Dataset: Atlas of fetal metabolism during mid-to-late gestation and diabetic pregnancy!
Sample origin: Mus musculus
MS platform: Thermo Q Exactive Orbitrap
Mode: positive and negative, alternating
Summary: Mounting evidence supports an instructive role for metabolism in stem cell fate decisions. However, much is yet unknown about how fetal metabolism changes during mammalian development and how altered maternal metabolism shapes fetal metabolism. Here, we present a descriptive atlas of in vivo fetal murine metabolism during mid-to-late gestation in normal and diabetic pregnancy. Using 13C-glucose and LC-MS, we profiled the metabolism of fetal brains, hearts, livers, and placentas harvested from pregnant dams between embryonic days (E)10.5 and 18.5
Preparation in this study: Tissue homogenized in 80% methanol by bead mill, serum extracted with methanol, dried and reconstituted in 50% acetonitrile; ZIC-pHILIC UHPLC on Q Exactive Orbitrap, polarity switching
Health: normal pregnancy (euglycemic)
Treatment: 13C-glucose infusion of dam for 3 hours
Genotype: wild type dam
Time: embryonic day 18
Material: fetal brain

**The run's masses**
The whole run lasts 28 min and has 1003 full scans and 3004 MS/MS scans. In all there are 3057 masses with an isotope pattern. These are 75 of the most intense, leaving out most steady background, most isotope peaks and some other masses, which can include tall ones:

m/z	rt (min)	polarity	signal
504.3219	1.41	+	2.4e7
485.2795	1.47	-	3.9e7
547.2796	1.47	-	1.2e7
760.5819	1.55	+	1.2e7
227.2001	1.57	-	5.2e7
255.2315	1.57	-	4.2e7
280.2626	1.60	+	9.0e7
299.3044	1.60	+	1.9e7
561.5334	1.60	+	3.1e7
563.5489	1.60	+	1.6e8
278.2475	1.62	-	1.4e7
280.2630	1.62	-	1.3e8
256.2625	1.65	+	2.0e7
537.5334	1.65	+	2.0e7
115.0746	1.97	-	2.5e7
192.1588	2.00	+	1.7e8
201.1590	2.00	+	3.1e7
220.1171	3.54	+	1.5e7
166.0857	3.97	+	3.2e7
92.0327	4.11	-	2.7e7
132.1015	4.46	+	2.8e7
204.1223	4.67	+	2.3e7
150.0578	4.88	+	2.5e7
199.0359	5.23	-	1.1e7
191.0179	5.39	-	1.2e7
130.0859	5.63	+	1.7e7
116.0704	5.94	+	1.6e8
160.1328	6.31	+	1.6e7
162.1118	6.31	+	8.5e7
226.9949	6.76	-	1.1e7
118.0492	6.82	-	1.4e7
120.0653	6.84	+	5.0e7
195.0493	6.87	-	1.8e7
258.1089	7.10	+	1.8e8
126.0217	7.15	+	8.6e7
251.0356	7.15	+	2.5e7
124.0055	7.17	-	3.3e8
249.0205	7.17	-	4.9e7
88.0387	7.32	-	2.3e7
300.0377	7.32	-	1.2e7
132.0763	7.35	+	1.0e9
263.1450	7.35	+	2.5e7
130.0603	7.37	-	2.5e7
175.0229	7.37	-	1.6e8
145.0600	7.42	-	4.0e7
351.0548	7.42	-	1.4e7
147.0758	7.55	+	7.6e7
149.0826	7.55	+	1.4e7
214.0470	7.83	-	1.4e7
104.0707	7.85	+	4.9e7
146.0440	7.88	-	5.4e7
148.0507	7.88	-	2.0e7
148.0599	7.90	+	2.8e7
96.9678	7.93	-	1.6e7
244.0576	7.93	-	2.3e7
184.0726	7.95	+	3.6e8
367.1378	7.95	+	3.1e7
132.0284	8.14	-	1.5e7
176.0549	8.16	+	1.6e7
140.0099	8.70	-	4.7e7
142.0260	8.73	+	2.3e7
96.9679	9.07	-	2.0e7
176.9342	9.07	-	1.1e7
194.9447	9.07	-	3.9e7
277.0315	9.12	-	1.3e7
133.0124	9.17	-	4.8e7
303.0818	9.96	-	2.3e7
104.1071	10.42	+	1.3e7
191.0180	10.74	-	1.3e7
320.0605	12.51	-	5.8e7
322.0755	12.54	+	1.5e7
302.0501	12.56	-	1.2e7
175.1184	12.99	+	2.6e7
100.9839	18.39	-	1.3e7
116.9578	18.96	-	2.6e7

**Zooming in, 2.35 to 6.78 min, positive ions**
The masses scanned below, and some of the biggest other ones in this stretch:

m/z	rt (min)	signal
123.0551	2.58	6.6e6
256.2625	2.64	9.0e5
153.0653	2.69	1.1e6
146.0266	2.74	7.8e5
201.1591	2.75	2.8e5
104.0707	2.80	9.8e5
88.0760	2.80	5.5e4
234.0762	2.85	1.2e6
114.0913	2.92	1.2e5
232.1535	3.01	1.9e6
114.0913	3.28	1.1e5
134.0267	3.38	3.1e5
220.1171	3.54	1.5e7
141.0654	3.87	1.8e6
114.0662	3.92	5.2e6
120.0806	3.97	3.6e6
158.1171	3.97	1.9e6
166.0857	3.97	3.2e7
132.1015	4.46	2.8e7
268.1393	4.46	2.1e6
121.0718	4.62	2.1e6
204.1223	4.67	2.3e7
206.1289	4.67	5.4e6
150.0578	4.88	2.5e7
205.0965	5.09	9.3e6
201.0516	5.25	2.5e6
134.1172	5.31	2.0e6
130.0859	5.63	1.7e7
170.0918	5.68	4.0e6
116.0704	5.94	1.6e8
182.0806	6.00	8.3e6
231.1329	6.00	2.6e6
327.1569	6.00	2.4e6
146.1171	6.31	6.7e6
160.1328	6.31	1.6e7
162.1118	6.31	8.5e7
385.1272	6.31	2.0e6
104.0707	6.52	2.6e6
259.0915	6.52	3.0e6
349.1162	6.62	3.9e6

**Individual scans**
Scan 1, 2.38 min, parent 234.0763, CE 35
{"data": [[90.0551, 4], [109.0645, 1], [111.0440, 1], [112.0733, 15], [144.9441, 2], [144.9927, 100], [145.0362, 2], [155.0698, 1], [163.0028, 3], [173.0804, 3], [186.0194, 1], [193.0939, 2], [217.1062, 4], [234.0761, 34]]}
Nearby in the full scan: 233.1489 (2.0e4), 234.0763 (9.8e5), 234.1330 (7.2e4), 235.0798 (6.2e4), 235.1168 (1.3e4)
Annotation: Ion C7H17NNaO4S+, likely [M+Na]+ of C7H17NO4S; structure open. Estimated probability 0.87. Likely class: Organic sulfonic acids and derivatives.
Peak assignments: 112.0733 = C4H11NNaO+ (C3H6O3S lost); 144.9927 = C3H6NaO3S+ (C4H11NO lost); 234.0761 = C7H17NNaO4S+ precursor
Possible structures for C7H17NO4S [M+Na]+ (probability): C[N+](C)(CCO)CCCS(=O)(=O)[O-], p=32%; not listed, p=68%

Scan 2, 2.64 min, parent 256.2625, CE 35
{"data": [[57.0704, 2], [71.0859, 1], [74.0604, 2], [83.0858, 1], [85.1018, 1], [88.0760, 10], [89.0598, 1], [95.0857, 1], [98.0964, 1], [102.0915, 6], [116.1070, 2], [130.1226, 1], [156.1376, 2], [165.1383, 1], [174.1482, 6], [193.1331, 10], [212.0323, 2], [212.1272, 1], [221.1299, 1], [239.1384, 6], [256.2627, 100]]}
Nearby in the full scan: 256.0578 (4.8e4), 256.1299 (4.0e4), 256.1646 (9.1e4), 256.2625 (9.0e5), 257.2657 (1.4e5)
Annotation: [M+H]+ of C16H33NO; probably Palmitamide, CCCCCCCCCCCCCCCC(N)=O or a near isomer.

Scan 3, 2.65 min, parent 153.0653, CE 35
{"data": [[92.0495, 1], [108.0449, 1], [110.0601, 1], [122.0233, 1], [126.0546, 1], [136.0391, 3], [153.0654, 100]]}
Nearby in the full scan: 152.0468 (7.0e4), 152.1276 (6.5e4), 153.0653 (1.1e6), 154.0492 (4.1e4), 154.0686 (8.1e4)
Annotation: C7H8N2O2, seen as [M+H]+; assigned to N1-Methyl-2-pyridone-5-carboxamide, Cn1cc(C(N)=O)ccc1=O. Estimated probability 0.95. Likely class: Pyridines and derivatives.
Peak assignments: 92.0495 = C6H6N+ (CH3NO2 lost); 108.0449 = C6H6NO+ (CH3NO lost); 110.0601 = C6H8NO+ (HNCO lost); 122.0233 = C6H4NO2+ (CH5N lost); 126.0546 = C6H8NO2+ (HCN lost); 136.0391 = C7H6NO2+ (NH3 lost); 153.0654 = C7H9N2O2+ precursor
Possible structures for C7H8N2O2 [M+H]+ (probability): N1-Methyl-2-pyridone-5-carboxamide, Cn1cc(C(N)=O)ccc1=O, p=95%; not listed, p=5%

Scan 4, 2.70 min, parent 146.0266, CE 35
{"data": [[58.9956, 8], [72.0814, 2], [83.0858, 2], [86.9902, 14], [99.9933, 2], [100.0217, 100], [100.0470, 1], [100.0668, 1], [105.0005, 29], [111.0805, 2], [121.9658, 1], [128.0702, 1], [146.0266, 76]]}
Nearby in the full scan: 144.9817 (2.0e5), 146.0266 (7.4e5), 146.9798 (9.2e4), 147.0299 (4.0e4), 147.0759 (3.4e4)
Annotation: Ion formula C5H8NO2S+; adduct and structure open. Estimated probability 1.00. Likely class: Carboxylic acids and derivatives.
Peak assignments: 58.9956 = C2H3S+ (C3H5NO2 lost); 86.9902 = C3H3OS+ (C2H5NO lost); 100.0217 = C4H6NS+ (CH2O2 lost); 105.0005 = C3H5O2S+ (C2H3N lost); 146.0266 = C5H8NO2S+ precursor

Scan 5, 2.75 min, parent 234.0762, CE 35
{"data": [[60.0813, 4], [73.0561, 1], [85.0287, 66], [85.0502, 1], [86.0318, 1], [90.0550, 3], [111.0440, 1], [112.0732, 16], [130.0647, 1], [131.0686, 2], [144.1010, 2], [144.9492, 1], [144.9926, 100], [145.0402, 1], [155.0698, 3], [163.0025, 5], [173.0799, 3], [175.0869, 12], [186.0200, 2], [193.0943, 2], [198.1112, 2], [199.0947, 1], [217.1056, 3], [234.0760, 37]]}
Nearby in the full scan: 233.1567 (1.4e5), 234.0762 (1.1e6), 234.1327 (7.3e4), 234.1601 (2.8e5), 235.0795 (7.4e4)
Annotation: Tentatively C[N+](C)(CCO)CCCS(=O)(=O)[O-] (C7H17NO4S, [M+Na]+). Estimated probability 0.57. Likely class: Organic sulfonic acids and derivatives.
Peak assignments: 60.0813 = C3H10N+ (C4H7NaO4S lost); 85.0287 = C4H5O2+; 112.0732 = C4H11NNaO+ (C3H6O3S lost); 144.9926 = C3H6NaO3S+ (C4H11NO lost); 163.0025 = C3H8NaO4S+ (C4H9N lost); 234.0760 = C7H17NNaO4S+ precursor
Possible structures for C7H17NO4S [M+Na]+ (probability): C[N+](C)(CCO)CCCS(=O)(=O)[O-], p=57%; not listed, p=43%

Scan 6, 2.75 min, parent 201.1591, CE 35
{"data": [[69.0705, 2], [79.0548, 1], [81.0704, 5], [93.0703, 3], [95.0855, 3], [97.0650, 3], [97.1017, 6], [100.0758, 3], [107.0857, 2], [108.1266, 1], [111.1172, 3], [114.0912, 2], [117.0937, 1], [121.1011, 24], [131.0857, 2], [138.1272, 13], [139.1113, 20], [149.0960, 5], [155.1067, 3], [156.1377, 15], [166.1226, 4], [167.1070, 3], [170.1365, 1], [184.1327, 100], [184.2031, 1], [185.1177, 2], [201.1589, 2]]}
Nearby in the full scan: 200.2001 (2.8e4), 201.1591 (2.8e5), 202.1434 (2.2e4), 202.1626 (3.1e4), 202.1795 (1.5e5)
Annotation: Tentatively decanediamide, NC(=O)CCCCCCCCC(N)=O (C10H20N2O2, [M+H]+). Estimated probability 0.63. Likely class: Fatty Acyls.
Peak assignments: 81.0704 = C6H9+ (C4H12N2O2 lost); 97.1017 = C7H13+ (C3H8N2O2 lost); 121.1011 = C9H13+; 138.1272 = C9H16N+ (CH5NO2 lost); 139.1113 = C9H15O+ (CH6N2O lost); 156.1377 = C9H18NO+ (CH3NO lost); 184.1327 = C10H18NO2+ (NH3 lost); 201.1589 = C10H21N2O2+ precursor
Possible structures for C10H20N2O2 [M+H]+ (probability): decanediamide, NC(=O)CCCCCCCCC(N)=O, p=63%; 2-methylnonanediamide, CC(CCCCCCC(N)=O)C(N)=O, p=3%; not listed, p=34%

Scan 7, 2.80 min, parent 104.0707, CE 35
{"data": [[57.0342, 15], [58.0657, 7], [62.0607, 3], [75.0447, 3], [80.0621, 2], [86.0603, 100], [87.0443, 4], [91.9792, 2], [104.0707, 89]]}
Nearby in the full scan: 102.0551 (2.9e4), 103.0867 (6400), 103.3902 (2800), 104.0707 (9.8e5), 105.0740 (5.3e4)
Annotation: [M+H]+ of C4H9NO2; a weak lead is 3-aminoisobutanoic acid, CC(CN)C(=O)O or something close to it. Estimated probability 0.70.
Peak assignments: 57.0342 = C3H5O+ (CH5NO lost); 58.0657 = C3H8N+ (CH2O2 lost); 86.0603 = C4H8NO+ (H2O lost); 104.0707 = C4H10NO2+ precursor
Possible structures for C4H9NO2 [M+H]+ (probability): 3-aminoisobutanoic acid, CC(CN)C(=O)O, p=40%; not listed, p=60%

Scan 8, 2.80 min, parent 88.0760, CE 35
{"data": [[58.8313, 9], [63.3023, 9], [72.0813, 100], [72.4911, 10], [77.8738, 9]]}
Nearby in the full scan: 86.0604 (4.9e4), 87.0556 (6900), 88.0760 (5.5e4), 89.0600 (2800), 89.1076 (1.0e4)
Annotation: Ion formula C4H10NO+; adduct and structure open. A better scan would help confirm this.

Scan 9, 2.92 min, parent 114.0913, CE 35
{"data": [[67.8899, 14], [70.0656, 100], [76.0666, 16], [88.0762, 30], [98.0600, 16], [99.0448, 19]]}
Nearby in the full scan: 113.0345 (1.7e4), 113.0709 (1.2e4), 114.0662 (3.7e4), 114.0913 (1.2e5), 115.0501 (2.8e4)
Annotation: Ion formula C6H12NO+; adduct and structure open. Estimated probability 0.97.
Peak assignments: 70.0656 = C4H8N+ (C2H4O lost); 88.0762 = C4H10NO+ (C2H2 lost); 98.0600 = C5H8NO+ (CH4 lost)
Possible structures for C6H13NO2 [M+H-H2O]+ (probability): 4-(2-Hydroxyethyl)morpholine, OCCN1CCOCC1, p=26%; not listed, p=74%

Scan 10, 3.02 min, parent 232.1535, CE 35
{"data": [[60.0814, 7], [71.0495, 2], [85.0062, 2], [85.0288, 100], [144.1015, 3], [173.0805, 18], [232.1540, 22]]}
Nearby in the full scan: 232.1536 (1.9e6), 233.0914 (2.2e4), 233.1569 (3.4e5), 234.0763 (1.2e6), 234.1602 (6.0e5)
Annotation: [M]+ of CAR 4:0, C11H22NO4; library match, given at the level the spectrum supports. (acylcarnitine).
Peak assignments: 60.0814 = C3H10N+ (C8H12O4 lost); 71.0495 = C4H7O+ (C7H15NO3 lost); 85.0288 = C4H5O2+ (C7H17NO2 lost); 144.1015 = C7H14NO2+ (C4H8O2 lost); 173.0805 = C8H13O4+ (C3H9N lost); 232.1540 = C11H22NO4+ precursor

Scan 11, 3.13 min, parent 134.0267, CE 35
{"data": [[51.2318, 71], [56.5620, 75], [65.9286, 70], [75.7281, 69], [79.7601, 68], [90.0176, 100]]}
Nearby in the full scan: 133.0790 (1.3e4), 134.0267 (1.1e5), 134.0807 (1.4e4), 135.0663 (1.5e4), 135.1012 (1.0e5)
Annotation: Ion formula probably C4H8NO2S+. A better scan would help confirm this. Some main peaks are unassigned, so the spectrum may be mixed.

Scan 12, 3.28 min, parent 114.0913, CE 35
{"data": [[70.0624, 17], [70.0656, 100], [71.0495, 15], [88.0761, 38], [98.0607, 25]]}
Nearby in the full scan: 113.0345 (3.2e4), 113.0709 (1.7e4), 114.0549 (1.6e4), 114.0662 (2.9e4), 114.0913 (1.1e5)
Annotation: Ion formula C6H12NO+; adduct and structure open. Estimated probability 0.92.
Peak assignments: 70.0656 = C4H8N+ (C2H4O lost); 71.0495 = C4H7O+ (C2H5N lost); 88.0761 = C4H10NO+ (C2H2 lost); 98.0607 = C5H8NO+ (CH4 lost)
Possible structures for C6H11NO [M+H]+ (probability): 2,4,5-trimethyl-2,5-dihydro-1,3-oxazole, CC1=NC(C)OC1C, p=26%; 2,5-dimethyl-3,6-dihydro-2H-1,3-oxazine, CC1=CNC(C)OC1, p=4%; not listed, p=70%

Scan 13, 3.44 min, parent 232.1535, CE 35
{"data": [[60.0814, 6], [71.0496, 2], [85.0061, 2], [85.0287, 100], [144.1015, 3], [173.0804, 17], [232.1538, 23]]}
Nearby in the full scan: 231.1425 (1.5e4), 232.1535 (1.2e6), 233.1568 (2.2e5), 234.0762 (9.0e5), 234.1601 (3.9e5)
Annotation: Lipid CAR 4:0 (C11H22NO4, [M]+), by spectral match. Compound class: acylcarnitine.
Peak assignments: 60.0814 = C3H10N+ (C8H12O4 lost); 71.0496 = C4H7O+ (C7H15NO3 lost); 85.0287 = C4H5O2+ (C7H17NO2 lost); 144.1015 = C7H14NO2+ (C4H8O2 lost); 173.0804 = C8H13O4+ (C3H9N lost); 232.1538 = C11H22NO4+ precursor

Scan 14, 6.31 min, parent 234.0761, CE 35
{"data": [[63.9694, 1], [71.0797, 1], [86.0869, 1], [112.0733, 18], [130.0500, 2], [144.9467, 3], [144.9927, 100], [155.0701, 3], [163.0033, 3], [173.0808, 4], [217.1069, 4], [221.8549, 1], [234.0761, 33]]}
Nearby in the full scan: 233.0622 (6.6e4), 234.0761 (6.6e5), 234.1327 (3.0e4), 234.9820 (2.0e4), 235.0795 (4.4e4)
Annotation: Tentatively C[N+](C)(CCO)CCCS(=O)(=O)[O-] (C7H17NO4S, [M+Na]+). Estimated probability 0.58. Likely class: Organic sulfonic acids and derivatives.
Peak assignments: 112.0733 = C4H11NNaO+ (C3H6O3S lost); 144.9927 = C3H6NaO3S+ (C4H11NO lost); 234.0761 = C7H17NNaO4S+ precursor
Possible structures for C7H17NO4S [M+Na]+ (probability): C[N+](C)(CCO)CCCS(=O)(=O)[O-], p=58%; not listed, p=42%

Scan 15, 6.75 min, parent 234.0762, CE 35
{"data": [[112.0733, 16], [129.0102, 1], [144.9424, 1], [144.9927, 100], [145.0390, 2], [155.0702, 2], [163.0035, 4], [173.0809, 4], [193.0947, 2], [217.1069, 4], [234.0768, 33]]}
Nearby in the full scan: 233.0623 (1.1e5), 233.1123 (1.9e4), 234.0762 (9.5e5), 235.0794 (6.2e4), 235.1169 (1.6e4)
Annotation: Ion C7H17NNaO4S+, likely [M+Na]+ of C7H17NO4S; structure open. Estimated probability 0.87. Likely class: Organic sulfonic acids and derivatives.
Peak assignments: 112.0733 = C4H11NNaO+ (C3H6O3S lost); 144.9927 = C3H6NaO3S+ (C4H11NO lost); 234.0768 = C7H17NNaO4S+ precursor
Possible structures for C7H17NO4S [M+Na]+ (probability): C[N+](C)(CCO)CCCS(=O)(=O)[O-], p=32%; not listed, p=68%

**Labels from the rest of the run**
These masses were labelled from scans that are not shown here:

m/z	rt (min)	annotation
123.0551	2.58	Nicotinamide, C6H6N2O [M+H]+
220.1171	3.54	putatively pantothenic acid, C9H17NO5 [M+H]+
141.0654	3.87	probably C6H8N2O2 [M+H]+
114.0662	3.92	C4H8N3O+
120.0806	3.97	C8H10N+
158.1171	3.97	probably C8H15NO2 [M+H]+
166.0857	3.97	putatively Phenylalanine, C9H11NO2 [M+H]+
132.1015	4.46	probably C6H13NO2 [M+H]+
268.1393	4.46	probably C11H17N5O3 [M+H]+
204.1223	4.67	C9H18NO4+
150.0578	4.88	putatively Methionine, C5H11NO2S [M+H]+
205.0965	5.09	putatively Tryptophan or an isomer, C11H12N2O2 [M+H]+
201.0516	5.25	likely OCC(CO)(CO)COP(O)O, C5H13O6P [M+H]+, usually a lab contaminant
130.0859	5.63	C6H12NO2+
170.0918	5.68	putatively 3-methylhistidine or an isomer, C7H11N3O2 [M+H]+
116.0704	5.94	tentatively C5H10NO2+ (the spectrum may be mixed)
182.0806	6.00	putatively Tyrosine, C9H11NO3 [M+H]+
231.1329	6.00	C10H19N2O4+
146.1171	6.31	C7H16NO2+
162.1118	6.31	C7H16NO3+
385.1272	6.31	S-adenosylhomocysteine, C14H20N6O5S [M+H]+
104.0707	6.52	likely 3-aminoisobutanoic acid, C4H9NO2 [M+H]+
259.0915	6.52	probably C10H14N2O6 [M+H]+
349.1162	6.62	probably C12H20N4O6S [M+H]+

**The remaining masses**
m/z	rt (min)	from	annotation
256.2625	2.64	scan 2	likely Palmitamide or an isomer, C16H33NO [M+H]+, usually a lab contaminant
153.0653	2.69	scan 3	N1-Methyl-2-pyridone-5-carboxamide, C7H8N2O2 [M+H]+
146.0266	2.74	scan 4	C5H8NO2S+
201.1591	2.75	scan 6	tentatively decanediamide, C10H20N2O2 [M+H]+
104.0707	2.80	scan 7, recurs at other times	tentatively 3-aminoisobutanoic acid or an isomer, C4H9NO2 [M+H]+ (perhaps background, or a peak's tail)
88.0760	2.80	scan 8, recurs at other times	probably C4H10NO+ (perhaps background, or a peak's tail)
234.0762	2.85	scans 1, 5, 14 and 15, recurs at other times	tentatively C[N+](C)(CCO)CCCS(=O)(=O)[O-], C7H17NO4S [M+Na]+, usually a lab contaminant (perhaps background, or a peak's tail)
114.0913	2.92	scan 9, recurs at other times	C6H12NO+ (perhaps background, or a peak's tail)
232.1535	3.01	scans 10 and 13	putatively CAR 4:0, C11H22NO4 [M]+
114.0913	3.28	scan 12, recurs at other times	C6H12NO+ (perhaps background, or a peak's tail)
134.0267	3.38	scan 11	tentatively C4H8NO2S+ (the spectrum may be mixed)
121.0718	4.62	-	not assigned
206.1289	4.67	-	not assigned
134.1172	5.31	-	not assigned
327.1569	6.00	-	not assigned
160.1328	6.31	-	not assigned